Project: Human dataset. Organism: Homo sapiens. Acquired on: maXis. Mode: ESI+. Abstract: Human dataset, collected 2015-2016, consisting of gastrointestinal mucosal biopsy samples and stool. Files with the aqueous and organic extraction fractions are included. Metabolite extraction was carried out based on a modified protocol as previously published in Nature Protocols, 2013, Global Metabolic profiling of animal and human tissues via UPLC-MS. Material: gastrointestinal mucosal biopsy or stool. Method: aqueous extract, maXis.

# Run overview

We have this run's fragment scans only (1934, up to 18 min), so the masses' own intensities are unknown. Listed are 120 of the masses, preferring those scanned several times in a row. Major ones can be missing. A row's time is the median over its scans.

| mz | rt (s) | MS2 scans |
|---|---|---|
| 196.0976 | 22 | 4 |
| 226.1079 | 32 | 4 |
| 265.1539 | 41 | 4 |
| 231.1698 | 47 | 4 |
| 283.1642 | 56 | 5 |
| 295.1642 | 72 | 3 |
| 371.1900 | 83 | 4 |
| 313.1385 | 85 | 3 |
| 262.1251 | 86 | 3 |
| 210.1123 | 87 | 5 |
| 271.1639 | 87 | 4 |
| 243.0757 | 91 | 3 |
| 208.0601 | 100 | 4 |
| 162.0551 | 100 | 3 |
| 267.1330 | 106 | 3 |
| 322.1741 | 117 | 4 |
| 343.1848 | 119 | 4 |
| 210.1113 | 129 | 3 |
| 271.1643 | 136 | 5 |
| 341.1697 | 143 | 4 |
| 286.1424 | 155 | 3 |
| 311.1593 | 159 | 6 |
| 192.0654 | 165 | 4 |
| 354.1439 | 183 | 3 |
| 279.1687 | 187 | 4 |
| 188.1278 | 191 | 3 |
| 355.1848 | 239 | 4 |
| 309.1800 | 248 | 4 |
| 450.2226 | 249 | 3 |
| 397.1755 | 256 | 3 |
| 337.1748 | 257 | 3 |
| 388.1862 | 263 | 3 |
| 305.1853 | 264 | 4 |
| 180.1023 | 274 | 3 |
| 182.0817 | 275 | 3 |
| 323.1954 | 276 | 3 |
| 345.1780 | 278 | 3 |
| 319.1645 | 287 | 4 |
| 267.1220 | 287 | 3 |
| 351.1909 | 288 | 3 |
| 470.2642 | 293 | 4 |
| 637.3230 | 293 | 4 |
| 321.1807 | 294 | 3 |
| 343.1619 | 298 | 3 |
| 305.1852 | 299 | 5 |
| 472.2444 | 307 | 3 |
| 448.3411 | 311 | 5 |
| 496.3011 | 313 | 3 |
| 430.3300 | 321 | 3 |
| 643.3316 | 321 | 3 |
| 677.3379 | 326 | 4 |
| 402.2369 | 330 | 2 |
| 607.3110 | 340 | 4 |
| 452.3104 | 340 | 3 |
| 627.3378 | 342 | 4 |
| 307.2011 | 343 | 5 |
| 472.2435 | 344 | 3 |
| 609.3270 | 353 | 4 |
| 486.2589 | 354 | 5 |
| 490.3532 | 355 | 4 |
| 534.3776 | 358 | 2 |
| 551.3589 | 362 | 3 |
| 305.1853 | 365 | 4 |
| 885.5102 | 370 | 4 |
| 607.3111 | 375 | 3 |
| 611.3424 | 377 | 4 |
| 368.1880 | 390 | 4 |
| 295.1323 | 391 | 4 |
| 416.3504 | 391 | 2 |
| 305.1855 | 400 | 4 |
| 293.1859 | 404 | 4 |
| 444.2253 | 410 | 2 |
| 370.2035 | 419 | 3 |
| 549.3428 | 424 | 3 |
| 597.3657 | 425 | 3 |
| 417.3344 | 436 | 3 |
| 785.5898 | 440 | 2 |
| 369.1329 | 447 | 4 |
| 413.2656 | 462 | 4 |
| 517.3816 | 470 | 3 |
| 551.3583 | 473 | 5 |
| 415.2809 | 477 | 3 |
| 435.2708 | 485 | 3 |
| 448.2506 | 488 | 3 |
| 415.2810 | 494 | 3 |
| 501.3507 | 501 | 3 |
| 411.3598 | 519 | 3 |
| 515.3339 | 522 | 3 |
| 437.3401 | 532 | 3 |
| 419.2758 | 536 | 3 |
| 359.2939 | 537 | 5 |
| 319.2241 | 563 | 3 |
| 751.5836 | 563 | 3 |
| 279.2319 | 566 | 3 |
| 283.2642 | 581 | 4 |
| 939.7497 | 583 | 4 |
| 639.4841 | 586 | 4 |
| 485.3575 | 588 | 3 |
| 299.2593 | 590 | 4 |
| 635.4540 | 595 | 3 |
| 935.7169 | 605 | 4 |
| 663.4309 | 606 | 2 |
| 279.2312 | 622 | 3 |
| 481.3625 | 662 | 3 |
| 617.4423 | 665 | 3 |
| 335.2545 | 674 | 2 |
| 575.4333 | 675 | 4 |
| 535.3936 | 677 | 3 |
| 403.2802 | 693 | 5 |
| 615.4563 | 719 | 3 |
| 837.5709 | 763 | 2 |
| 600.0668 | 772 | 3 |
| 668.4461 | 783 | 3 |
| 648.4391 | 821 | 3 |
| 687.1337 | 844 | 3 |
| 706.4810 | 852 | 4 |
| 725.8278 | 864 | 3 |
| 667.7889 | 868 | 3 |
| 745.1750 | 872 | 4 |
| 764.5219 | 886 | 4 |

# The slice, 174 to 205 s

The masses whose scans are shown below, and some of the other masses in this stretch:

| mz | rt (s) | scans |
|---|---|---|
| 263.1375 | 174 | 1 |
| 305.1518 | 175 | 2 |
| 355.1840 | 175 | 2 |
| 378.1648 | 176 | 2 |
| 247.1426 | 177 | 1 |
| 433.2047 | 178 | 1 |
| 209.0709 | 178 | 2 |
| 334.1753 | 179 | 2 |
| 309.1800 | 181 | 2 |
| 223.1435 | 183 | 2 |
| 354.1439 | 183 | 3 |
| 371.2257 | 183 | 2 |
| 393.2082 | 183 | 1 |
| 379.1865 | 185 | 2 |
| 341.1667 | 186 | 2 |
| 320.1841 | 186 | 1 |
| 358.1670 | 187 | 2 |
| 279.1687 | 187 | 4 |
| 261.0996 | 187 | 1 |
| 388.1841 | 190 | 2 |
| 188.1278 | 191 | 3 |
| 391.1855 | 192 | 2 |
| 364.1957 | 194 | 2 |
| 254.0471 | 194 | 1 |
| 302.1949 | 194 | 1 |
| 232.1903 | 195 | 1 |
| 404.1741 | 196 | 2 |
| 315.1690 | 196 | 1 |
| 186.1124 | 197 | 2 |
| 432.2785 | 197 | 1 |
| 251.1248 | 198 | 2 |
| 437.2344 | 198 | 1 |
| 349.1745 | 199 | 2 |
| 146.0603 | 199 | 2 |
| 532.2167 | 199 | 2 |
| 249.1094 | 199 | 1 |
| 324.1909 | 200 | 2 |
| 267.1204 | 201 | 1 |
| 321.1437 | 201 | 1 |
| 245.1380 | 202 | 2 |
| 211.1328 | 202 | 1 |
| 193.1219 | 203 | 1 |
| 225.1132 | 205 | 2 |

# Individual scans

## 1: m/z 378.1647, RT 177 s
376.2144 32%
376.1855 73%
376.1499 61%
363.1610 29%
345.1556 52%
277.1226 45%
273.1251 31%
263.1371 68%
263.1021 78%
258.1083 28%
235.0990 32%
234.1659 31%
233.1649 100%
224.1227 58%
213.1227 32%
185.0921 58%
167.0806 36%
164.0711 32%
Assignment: Best ion formula, uncertain: C18H24N3O6+.
Peaks: 164.0711 = C9H10NO2+ | 167.0806 = C8H11N2O2+ | 185.0921 = C8H13N2O3+ | 213.1227 = C10H17N2O3+ | 224.1227 = C7H18N3O5+ | 233.1649 = C14H21N2O+ | 235.0990 = C16H13NO+• | 258.1083 = C10H16N3O5+ | 263.1021 = C13H15N2O4+ | 273.1251 = C15H17N2O3+ | 277.1226 = C17H15N3O+•
Chance of each structure for C18H23N3O6 [M+H]+: COc1cc2c(cc1OC)CN1C(=O)N(CCC(=O)NCCO)C(=O)C1C2 4% | Asp-Phe-Pro, NC(CC(=O)O)C(=O)NC(Cc1ccccc1)C(=O)N1CCCC1C(=O)O 4% | Phe-Asp-Pro, NC(Cc1ccccc1)C(=O)NC(CC(=O)O)C(=O)N1CCCC1C(=O)O 4% | something else 88%

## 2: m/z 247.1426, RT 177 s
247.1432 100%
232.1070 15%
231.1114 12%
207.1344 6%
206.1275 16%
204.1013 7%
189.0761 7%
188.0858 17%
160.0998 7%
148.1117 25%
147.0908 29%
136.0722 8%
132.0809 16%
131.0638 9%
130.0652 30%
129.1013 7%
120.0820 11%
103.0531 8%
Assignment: Best ion formula, uncertain: C14H19N2O2+.

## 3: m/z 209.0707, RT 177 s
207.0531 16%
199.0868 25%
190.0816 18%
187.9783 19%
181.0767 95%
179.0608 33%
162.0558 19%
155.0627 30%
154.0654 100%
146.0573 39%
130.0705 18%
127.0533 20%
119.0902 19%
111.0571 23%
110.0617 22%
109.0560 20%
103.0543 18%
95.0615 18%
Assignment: Ion C13H9N2O+, likely [M+H]+ of C13H8N2O; structure open. Some main peaks are unassigned, so the spectrum may be mixed.

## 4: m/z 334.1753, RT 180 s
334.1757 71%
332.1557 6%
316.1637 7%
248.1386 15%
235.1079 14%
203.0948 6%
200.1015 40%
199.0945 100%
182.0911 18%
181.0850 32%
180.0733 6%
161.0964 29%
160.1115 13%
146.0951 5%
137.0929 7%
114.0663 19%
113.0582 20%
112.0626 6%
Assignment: Best ion formula, uncertain: C17H24N3O4+.
Peaks: 114.0663 = C4H8N3O+ | 137.0929 = C4H13N2O3+ | 160.1115 = C11H14N+ | 161.0964 = C11H13O+ | 181.0850 = C10H13O3+ | 182.0911 = C8H12N3O2+ | 199.0945 = C8H13N3O3+• | 200.1015 = C8H14N3O3+ | 235.1079 = C12H15N2O3+ | 248.1386 = C13H18N3O2+ | 316.1637 = C17H22N3O3+ | 334.1757 = C17H24N3O4+ (precursor)

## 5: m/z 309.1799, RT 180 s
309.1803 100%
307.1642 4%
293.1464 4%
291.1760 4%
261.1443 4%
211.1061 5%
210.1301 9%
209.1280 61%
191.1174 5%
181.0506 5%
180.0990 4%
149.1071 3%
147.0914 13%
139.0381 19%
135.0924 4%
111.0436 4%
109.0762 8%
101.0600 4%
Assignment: Best ion formula, uncertain: C16H25N2O4+.
Peaks: 101.0600 = C5H9O2+ | 109.0762 = C6H9N2+ | 111.0436 = C6H7O2+ | 135.0924 = C8H11N2+ | 139.0381 = C7H7O3+ | 147.0914 = C9H11N2+ | 149.1071 = C9H13N2+ | 181.0506 = C9H9O4+ | 191.1174 = C11H15N2O+ | 209.1280 = C11H17N2O2+ | 309.1803 = C16H25N2O4+ (precursor)

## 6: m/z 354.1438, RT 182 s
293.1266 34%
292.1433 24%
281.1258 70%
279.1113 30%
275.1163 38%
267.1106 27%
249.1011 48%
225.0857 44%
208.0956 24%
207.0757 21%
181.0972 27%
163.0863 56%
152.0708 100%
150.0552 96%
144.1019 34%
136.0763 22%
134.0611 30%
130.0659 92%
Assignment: Ion C19H20N3O4+, likely [M+H]+ of C19H19N3O4; structure open.
Peaks: 130.0659 = C9H8N+ | 134.0611 = C8H8NO+ | 136.0763 = C8H10NO+ | 144.1019 = C7H14NO2+ | 150.0552 = C8H8NO2+ | 152.0708 = C8H10NO2+ | 163.0863 = C9H11N2O+ | 181.0972 = C9H13N2O2+ | 207.0757 = C10H11N2O3+ | 208.0956 = C11H14NO3+ | 225.0857 = C10H13N2O4+ | 249.1011 = C16H13N2O+ | 275.1163 = C18H15N2O+ | 279.1113 = C17H15N2O2+ | 292.1433 = C18H18N3O+ | 293.1266 = C18H17N2O2+
Chance of each structure for C19H19N3O4 [M+H]+: Cc1ncc(CO)c(C2NC(C(=O)O)Cc3c2[nH]c2ccccc32)c1O 46% | Cc1ncc(CO)c(C=NC(Cc2c[nH]c3ccccc23)C(=O)O)c1O 9% | O=C(O)C1=CC(=CC=NC(Cc2c[nH]c3ccccc23)C(=O)O)CCN1 3% | something else 42%

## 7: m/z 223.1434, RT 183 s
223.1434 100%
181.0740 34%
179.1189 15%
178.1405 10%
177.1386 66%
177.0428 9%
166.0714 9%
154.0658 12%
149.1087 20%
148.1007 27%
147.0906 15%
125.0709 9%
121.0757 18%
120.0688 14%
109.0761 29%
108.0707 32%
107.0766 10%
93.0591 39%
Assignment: Best ion formula, uncertain: C12H19N2O2+.

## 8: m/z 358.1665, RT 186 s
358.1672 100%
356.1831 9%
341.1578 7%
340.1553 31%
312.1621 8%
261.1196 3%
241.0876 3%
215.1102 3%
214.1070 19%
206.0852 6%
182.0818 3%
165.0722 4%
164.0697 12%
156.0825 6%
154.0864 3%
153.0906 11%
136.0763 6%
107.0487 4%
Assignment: Neutral losses: H2O to 340.1553, CH2O2 to 312.1621. Candidate ion formulas, none certain: C17H28NO5S+ 0.67. Assuming C17H28NO5S+: fragments: 340.1553 C17H26NO4S+, 312.1621 C16H26NO3S+, 241.0876 C12H17O3S+, 214.1070 C10H16NO4+, 206.0852 C8H16NO3S+, 182.0818 C9H12NO3+, 164.0697 C9H10NO2+, 154.0864 C8H12NO2+, 153.0906 C9H13O2+, 136.0763 C8H10NO+, 107.0487 C7H7O+. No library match.

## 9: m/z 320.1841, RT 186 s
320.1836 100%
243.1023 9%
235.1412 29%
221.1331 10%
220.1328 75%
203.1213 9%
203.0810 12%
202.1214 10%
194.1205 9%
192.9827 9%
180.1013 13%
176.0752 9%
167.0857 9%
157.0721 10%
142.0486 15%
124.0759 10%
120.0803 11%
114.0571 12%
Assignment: Best ion formula, uncertain: C18H26NO4+.

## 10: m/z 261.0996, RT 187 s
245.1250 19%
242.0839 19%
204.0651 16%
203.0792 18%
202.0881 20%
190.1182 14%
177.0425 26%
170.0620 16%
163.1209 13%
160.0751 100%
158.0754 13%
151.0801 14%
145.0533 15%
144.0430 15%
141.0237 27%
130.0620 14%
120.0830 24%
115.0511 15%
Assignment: Best ion formula, uncertain: C12H18KN2O2+. Another ion of the same compound would help confirm this.
Peaks: 115.0511 = C4H7N2O2+ | 144.0430 = C4H11KNO2+ | 145.0533 = C9H7NO+• | 160.0751 = C10H10NO+ | 177.0425 = C7H10KN2O+ | 202.0881 = C10H15KN2+• | 204.0651 = C9H13KN2O+•

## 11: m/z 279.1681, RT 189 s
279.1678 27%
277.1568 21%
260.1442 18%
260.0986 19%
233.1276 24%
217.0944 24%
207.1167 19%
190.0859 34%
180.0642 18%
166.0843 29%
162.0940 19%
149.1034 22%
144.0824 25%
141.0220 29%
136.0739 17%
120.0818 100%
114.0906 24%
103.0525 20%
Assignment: Best ion formula, uncertain: C15H23N2O3+. A better scan would help confirm this. Some main peaks are unassigned, so the spectrum may be mixed.

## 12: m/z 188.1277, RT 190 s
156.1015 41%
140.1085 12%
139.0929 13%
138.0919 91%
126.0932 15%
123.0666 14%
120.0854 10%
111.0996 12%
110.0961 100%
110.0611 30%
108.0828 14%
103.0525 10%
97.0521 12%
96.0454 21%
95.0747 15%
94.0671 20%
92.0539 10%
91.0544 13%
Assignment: Ion C9H18NO3+, likely [M+H]+ of C9H17NO3; structure open.
Peaks: 91.0544 = C7H7+ | 96.0454 = C5H6NO+ | 110.0611 = C6H8NO+ | 110.0961 = C7H12N+ | 138.0919 = C8H12NO+ | 156.1015 = C8H14NO2+

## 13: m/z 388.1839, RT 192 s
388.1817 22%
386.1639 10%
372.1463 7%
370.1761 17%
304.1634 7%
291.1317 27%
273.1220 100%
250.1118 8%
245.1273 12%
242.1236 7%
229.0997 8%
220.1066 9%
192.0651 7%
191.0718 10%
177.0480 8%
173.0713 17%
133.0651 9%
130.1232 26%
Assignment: Neutral losses: H2O to 370.1761. Small ions: 130.1232 C7H16NO+. No formula scored well. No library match.

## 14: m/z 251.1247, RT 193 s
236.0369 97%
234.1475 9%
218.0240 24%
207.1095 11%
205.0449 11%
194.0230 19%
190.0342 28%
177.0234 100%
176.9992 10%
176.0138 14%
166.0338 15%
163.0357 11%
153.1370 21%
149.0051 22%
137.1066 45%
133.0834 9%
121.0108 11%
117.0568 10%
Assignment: No formula scored well. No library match.

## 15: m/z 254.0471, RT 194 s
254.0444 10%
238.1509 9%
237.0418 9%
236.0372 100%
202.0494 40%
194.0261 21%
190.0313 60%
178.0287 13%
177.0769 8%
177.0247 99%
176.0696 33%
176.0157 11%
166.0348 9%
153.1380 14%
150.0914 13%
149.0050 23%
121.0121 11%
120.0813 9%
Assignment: Neutral losses: H2O to 236.0372, C2H4O2 to 194.0261, CH2O2 + H2O to 190.0313. Candidate ion formulas, none certain: C11H12NO4S+ 0.84. If right, neutral C11H11NO4S, [M+H]+. Assuming C11H12NO4S+: assigned product ions: 236.0372 C11H10NO3S+, 202.0494 C11H8NO3+, 194.0261 C9H8NO2S+, 190.0313 C10H8NOS+, 176.0696 C10H10NO2+, 176.0157 C9H6NOS+, 150.0914 C9H12NO+, 149.0050 C8H5OS+, 120.0813 C8H10N+. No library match.

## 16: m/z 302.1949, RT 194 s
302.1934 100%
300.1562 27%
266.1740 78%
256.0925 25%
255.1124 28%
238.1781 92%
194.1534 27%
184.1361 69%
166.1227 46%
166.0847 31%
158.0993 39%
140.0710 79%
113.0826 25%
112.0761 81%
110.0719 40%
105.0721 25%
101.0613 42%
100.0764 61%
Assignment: Neutral losses: 2 H2O to 266.1740, CH2O2 + H2O to 238.1781. Small ions: 100.0764 C5H10NO+. No formula scored well. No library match.

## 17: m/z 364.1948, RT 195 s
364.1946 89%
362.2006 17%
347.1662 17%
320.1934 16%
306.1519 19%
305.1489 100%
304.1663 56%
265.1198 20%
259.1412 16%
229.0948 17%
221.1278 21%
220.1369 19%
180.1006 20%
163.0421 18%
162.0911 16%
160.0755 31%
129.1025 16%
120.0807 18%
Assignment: Small ions: 120.0807 C8H10N+. Possible markers: 120.0807 (phenylalanine immonium). No formula scored well. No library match.

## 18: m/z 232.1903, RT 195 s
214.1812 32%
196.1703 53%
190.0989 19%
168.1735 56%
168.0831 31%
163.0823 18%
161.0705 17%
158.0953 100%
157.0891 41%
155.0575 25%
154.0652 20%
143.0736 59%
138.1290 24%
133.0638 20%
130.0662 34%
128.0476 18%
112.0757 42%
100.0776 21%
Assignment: Ion C12H26NO3+, likely [M+H]+ of C12H25NO3; structure open. Some main peaks are unassigned, so the spectrum may be mixed.

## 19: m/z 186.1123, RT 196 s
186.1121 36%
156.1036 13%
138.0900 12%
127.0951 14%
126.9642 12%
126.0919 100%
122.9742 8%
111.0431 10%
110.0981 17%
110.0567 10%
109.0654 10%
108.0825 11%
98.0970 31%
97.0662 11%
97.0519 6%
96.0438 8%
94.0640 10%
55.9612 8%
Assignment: Ion C9H16NO3+, likely [M+H]+ of C9H15NO3; structure open.
Peaks: 94.0640 = C6H8N+ | 96.0438 = C5H6NO+ | 98.0970 = C6H12N+ | 109.0654 = C7H9O+ | 111.0431 = C6H7O2+ | 126.0919 = C7H12NO+ | 186.1121 = C9H16NO3+ (precursor)

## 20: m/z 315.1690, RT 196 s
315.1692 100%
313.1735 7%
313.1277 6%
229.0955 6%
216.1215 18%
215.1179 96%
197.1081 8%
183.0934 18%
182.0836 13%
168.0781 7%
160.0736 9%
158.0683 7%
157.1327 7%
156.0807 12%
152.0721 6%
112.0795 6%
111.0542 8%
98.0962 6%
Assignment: Best ion formula, uncertain: C18H23N2O3+.
Peaks: 98.0962 = C6H12N+ | 111.0542 = C5H7N2O+ | 156.0807 = C11H10N+ | 157.1327 = C8H17N2O+ | 182.0836 = C12H10N2+• | 197.1081 = C13H13N2+ | 215.1179 = C13H15N2O+ | 229.0955 = C13H13N2O2+ | 315.1692 = C18H23N2O3+ (precursor)
Chance of each structure for C18H22N2O3 [M+H]+: CC(C)(C)OC(=O)N1CCc2c(C#N)ccc3c2C(COC3)C1 5% | Cc1cccc2ccnc(NCC3COC4(CCOCC4)O3)c12 5% | something else 90%

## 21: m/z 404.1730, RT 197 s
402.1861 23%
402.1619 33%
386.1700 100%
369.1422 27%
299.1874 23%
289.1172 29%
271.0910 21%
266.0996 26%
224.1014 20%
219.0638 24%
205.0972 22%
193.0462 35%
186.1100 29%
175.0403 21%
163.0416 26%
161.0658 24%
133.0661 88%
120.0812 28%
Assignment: Small ions: 120.0812 C8H10N+. Possible markers: 120.0812 (phenylalanine immonium). No formula scored well. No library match.

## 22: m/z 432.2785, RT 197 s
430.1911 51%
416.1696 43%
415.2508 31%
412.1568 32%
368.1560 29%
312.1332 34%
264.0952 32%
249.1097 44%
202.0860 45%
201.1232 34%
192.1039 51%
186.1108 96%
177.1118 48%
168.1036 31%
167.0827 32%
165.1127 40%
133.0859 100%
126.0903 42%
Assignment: Best ion formula, uncertain: C18H42NO10+. A better scan would help confirm this.

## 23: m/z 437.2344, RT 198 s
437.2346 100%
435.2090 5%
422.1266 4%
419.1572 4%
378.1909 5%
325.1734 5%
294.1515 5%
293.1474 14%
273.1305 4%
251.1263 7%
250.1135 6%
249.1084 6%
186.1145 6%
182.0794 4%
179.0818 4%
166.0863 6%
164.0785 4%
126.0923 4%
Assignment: Composition C18H38NaO10+; not identified further. Another ion of the same compound would help confirm this.

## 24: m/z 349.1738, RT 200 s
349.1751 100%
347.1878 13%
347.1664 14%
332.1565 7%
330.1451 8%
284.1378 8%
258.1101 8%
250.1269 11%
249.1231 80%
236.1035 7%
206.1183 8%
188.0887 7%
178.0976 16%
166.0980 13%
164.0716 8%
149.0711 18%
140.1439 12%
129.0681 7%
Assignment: Ion C18H25N2O5+, likely [M+H]+ of C18H24N2O5; structure open. A better scan would help confirm this.
Peaks: 140.1439 = C9H18N+ | 149.0711 = C8H9N2O+ | 164.0716 = C9H10NO2+ | 166.0980 = C10H14O2+• | 178.0976 = C11H14O2+• | 206.1183 = C12H16NO2+ | 249.1231 = C13H17N2O3+ | 349.1751 = C18H25N2O5+ (precursor)

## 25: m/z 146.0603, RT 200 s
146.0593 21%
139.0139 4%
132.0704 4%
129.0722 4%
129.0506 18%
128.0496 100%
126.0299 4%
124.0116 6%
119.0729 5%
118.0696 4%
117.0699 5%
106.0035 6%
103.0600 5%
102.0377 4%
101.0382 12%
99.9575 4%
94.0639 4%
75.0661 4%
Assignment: Composition C9H8NO+; not identified further. Class: Isoquinolines and derivatives. A better scan would help confirm this.
Peaks: 101.0382 = C8H5+ | 128.0496 = C9H6N+ | 146.0593 = C9H8NO+ (precursor)

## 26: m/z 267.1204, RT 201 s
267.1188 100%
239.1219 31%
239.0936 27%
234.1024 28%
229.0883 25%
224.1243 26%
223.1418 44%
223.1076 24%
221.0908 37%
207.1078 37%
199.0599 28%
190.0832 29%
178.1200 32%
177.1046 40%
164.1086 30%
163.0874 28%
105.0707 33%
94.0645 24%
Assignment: Best ion formula, uncertain: C12H20NaO5+. Another ion of the same compound would help confirm this. Some main peaks are unassigned, so the spectrum may be mixed.

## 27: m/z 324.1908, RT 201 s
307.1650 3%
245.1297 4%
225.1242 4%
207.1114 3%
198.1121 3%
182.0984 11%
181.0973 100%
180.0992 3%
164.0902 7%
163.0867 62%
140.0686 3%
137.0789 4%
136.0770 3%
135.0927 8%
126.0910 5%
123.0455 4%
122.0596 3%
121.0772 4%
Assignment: Best ion formula, uncertain: C16H26N3O4+. A better scan would help confirm this.
Peaks: 126.0910 = C7H12NO+ | 135.0927 = C8H11N2+ | 163.0867 = C9H11N2O+ | 181.0973 = C9H13N2O2+ | 225.1242 = C11H17N2O3+

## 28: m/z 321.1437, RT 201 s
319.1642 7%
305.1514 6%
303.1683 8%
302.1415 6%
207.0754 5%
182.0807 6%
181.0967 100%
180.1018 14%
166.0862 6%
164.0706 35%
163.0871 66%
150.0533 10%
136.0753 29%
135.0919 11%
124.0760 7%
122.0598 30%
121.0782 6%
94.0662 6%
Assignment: Ion C16H21N2O5+, likely [M+H]+ of C16H20N2O5; structure open. A better scan would help confirm this.
Peaks: 94.0662 = C6H8N+ | 122.0598 = C7H8NO+ | 124.0760 = C7H10NO+ | 135.0919 = C8H11N2+ | 136.0753 = C8H10NO+ | 163.0871 = C9H11N2O+ | 164.0706 = C9H10NO2+ | 166.0862 = C9H12NO2+ | 180.1018 = C10H14NO2+ | 181.0967 = C9H13N2O2+ | 182.0807 = C9H12NO3+ | 207.0754 = C10H11N2O3+

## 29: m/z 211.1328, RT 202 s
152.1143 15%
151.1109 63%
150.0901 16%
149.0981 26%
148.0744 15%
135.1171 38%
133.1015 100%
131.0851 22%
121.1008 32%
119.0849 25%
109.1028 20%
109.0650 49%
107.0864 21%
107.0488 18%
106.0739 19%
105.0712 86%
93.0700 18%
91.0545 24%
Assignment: Ion C12H19O3+, likely [M+H]+ of C12H18O3; structure open.
Peaks: 91.0545 = C7H7+ | 93.0700 = C7H9+ | 107.0488 = C7H7O+ | 107.0864 = C8H11+ | 109.0650 = C7H9O+ | 119.0849 = C9H11+ | 121.1008 = C9H13+ | 131.0851 = C10H11+ | 133.1015 = C10H13+ | 135.1171 = C10H15+ | 151.1109 = C10H15O+
Chance of each structure for C12H18O3 [M+H]+: Jasmonic acid, CCC=CCC1C(=O)CCC1CC(=O)O 27% | Botryosphaerinone, CCC=CCC1CC(=O)CC1CC(=O)O 3% | CC1(C)C2CC3CC(=O)OCC3(C2)C1O 3% | something else 67%

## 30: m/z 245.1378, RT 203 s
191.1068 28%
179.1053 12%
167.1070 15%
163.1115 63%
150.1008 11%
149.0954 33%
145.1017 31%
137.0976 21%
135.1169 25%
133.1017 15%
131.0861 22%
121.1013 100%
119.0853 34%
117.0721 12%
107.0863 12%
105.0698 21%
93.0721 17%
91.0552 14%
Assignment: Best ion formula, uncertain: C12H21O5+.
Peaks: 91.0552 = C7H7+ | 105.0698 = C8H9+ | 107.0863 = C8H11+ | 119.0853 = C9H11+ | 121.1013 = C9H13+ | 131.0861 = C10H11+ | 133.1017 = C10H13+ | 135.1169 = C10H15+ | 145.1017 = C11H13+ | 149.0954 = C10H13O+ | 163.1115 = C11H15O+ | 167.1070 = C10H15O2+ | 191.1068 = C12H15O2+

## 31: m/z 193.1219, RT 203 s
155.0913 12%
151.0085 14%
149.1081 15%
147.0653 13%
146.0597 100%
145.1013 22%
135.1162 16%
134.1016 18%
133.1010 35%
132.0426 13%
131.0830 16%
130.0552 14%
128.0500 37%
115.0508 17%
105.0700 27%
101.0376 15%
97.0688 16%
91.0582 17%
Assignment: Elutes with scan 29, and together they fit one molecule, C12H18O3, as [M+H]+ there and [M+H-H2O]+ here. That would make the ion C12H17O2+.

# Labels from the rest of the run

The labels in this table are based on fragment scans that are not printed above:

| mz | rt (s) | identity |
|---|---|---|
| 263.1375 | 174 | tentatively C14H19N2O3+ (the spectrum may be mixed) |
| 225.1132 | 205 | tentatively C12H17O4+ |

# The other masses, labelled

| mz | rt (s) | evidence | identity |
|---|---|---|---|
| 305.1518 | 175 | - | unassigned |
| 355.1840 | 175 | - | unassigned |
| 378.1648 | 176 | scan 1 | tentatively C18H24N3O6+ |
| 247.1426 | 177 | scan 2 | tentatively C14H19N2O2+ |
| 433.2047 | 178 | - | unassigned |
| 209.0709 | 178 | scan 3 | probably C13H8N2O [M+H]+ (the spectrum may be mixed) |
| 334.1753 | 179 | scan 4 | tentatively C17H24N3O4+ |
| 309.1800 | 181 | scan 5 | tentatively C16H25N2O4+ |
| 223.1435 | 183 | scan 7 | tentatively C12H19N2O2+ |
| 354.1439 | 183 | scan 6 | probably C19H19N3O4 [M+H]+ |
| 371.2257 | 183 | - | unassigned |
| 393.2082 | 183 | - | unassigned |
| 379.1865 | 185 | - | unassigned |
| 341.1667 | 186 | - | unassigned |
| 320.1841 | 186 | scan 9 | tentatively C18H26NO4+ |
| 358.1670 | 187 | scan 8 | unassigned |
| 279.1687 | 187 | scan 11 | tentatively C15H23N2O3+ (the spectrum may be mixed) |
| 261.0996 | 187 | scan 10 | tentatively C12H18KN2O2+ |
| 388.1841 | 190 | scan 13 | unassigned |
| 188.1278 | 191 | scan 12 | probably C9H17NO3 [M+H]+ |
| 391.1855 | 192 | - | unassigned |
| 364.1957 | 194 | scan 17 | unassigned |
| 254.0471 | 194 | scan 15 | unassigned |
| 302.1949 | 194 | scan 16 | unassigned |
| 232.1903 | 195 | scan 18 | probably C12H25NO3 [M+H]+ (the spectrum may be mixed) |
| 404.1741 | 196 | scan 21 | unassigned |
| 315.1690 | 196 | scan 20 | tentatively C18H23N2O3+ |
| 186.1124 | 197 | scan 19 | probably C9H15NO3 [M+H]+ |
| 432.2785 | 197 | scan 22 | tentatively C18H42NO10+ |
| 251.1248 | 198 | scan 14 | unassigned |
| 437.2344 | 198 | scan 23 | probably C18H38NaO10+ |
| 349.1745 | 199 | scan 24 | probably C18H24N2O5 [M+H]+ |
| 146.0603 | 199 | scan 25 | probably C9H8NO+ |
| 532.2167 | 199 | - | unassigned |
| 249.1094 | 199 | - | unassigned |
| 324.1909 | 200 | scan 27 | tentatively C16H26N3O4+ |
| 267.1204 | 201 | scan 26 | tentatively C12H20NaO5+ (the spectrum may be mixed) |
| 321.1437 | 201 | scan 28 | probably C16H20N2O5 [M+H]+ |
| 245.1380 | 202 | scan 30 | tentatively C12H21O5+ |
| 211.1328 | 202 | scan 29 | probably C12H18O3 [M+H]+ |
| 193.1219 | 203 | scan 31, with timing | probably [M+H-H2O]+ of the molecule that gives 211.1328 (C12H18O3) |

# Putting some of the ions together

- At 202 s, 2 masses probably come from one molecule, C12H18O3: 211.1328 [M+H]+ and 193.1219 [M+H-H2O]+.